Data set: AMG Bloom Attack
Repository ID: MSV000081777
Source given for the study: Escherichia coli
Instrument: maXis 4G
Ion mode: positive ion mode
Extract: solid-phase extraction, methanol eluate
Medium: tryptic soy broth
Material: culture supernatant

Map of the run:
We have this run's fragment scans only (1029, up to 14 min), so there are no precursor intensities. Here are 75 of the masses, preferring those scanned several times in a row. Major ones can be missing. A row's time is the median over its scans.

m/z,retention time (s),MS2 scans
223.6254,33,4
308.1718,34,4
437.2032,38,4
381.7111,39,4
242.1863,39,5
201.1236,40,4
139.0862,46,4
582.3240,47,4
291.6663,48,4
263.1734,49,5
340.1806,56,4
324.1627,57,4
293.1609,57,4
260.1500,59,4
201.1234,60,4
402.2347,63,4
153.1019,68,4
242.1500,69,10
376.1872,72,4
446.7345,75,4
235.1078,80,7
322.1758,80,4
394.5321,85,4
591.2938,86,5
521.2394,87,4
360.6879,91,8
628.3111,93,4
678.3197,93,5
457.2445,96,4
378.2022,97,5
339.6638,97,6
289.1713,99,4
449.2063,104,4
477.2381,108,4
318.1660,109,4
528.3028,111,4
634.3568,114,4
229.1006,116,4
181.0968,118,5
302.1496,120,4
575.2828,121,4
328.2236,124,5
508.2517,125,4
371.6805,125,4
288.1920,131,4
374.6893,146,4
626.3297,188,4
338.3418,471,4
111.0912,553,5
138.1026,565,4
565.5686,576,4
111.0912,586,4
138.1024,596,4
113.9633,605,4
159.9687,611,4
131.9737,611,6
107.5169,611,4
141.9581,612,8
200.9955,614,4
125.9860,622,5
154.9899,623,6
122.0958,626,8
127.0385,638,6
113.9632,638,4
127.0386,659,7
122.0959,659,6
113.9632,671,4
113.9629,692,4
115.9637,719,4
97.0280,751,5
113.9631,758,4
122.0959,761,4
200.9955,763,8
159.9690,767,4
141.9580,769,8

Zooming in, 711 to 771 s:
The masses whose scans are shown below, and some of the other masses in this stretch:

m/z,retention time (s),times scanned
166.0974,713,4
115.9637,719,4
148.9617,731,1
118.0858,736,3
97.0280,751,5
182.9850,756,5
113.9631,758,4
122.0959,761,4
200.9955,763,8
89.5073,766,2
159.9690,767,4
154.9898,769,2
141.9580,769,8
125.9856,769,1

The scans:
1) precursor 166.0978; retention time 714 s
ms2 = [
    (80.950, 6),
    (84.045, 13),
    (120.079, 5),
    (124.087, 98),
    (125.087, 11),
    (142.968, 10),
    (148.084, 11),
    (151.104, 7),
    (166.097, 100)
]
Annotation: C8H12N3O+; most likely C8H11N3O as [M+H]+. No structure assigned. Confidence 0.80.
Peak formulas, by exact mass:
m/z 84.045 C4H6NO+
m/z 124.087 C6H10N3+
m/z 166.097 C8H12N3O+ precursor
Possible structures for C8H11N3O [M+H]+ (probability):
N-(2,4-diaminophenyl)acetamide, CC(=O)Nc1ccc(N)cc1N (0.06)
CC(=O)Nc1ccc(C)c(N)n1 (in silico) (0.05)
CC(=O)Nc1nc(N)ccc1C (in silico) (0.04)
CC(=O)Nc1cc(C)cc(N)n1 (in silico) (0.04)
other (0.81)

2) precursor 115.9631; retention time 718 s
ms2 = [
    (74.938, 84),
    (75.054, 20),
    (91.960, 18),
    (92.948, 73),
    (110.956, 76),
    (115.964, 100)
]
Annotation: Likely inorganic or metal-containing ion. Confidence 0.80.

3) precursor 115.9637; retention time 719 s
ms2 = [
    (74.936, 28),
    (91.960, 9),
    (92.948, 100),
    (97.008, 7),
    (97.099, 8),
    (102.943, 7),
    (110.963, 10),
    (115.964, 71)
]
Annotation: Likely inorganic or metal-containing ion. This scan alone may not settle the call. Confidence 0.78.

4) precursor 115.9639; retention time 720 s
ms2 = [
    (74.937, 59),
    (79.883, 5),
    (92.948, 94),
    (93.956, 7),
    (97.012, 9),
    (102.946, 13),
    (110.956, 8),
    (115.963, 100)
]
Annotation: Likely inorganic or metal-containing ion. Confidence 0.80.

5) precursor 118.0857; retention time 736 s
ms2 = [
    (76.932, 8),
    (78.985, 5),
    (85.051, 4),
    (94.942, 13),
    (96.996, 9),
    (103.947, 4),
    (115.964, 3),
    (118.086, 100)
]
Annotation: Ion formula probably C5H12NO2+. This scan alone may not settle the call.

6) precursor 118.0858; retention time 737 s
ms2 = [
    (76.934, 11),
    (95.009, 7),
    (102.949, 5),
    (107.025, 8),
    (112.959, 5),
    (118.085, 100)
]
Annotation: Ion formula probably C5H12NO2+.

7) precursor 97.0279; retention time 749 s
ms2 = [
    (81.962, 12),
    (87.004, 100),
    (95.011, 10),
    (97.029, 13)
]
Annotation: Ion formula probably C5H5O2+. Much of the strong signal is not assigned to this ion.

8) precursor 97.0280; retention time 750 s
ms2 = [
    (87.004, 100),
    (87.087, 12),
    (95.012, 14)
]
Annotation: C5H5O2+; most likely C5H4O2 as [M+H]+. No structure assigned.

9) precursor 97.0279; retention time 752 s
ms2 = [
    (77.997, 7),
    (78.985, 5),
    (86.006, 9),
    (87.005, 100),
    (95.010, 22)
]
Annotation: Ion formula probably C5H5O2+. This scan alone may not settle the call.

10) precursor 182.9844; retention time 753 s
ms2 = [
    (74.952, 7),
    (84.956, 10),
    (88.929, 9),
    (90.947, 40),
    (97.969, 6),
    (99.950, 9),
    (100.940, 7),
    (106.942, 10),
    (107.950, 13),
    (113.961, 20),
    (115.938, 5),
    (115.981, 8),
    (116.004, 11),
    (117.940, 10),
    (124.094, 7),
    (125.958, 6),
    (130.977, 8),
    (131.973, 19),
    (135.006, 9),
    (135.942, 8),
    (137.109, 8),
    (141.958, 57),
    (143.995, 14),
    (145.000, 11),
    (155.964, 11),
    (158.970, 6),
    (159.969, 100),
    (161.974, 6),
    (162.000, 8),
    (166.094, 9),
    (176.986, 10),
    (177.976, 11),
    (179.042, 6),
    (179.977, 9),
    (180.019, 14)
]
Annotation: Likely inorganic or metal-containing ion. This scan alone may not settle the call. Confidence 0.78.

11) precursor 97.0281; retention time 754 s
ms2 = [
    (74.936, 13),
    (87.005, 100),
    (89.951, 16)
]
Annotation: Ion formula probably C5H5O2+.

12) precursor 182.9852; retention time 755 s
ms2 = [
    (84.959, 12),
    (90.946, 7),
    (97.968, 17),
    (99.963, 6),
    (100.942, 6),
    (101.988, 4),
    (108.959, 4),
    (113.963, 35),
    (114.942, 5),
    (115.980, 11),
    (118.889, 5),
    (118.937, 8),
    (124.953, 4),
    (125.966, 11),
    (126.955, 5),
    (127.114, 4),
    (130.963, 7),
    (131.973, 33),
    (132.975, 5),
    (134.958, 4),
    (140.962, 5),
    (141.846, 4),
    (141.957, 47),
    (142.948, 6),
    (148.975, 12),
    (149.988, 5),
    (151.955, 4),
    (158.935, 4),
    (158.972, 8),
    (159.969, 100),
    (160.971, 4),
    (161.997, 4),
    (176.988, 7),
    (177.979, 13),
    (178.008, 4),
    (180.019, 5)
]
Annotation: Likely inorganic or metal-containing ion. Confidence 0.80.

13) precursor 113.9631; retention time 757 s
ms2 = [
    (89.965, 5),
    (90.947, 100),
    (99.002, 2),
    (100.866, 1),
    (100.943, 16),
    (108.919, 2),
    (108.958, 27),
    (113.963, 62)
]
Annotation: Reads as iron adduct ion (FeC2H4NO+). This scan alone may not settle the call. Confidence 0.94.

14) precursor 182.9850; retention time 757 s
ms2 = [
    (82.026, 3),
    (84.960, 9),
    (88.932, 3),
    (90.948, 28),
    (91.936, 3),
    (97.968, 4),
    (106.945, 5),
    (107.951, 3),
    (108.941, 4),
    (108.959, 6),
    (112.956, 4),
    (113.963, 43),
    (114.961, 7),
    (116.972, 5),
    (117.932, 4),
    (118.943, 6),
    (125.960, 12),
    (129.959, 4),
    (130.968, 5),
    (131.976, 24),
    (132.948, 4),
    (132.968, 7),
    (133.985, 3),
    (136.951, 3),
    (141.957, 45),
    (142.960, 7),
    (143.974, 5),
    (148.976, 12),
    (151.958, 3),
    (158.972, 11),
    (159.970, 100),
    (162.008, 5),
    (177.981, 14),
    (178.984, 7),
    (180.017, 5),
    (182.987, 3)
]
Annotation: Likely inorganic or metal-containing ion. Confidence 0.80.

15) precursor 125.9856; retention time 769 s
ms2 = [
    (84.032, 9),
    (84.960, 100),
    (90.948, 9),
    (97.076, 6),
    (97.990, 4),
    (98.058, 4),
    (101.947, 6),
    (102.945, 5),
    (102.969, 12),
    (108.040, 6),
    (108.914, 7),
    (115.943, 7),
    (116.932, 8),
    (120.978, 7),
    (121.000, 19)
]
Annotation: Reads as calcium adduct ion (CaC3H4NO2+). This scan alone may not settle the call. Confidence 0.87.

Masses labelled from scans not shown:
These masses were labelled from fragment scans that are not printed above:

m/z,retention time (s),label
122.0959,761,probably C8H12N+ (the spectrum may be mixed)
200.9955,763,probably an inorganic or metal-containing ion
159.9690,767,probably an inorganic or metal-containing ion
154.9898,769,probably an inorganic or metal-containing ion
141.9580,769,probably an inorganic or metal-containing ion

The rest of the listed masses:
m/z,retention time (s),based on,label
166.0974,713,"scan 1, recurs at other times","probably C8H11N3O [M+H]+ (perhaps background, or a peak's tail)"
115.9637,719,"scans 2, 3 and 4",probably an inorganic or metal-containing ion
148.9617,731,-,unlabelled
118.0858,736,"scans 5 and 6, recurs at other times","tentatively C5H12NO2+ (perhaps background, or a peak's tail)"
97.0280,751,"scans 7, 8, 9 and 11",probably C5H4O2 [M+H]+
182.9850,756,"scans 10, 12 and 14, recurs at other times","probably an inorganic or metal-containing ion (perhaps background, or a peak's tail)"
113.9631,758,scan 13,probably an iron adduct ion
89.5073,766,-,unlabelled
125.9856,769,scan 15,probably a calcium adduct ion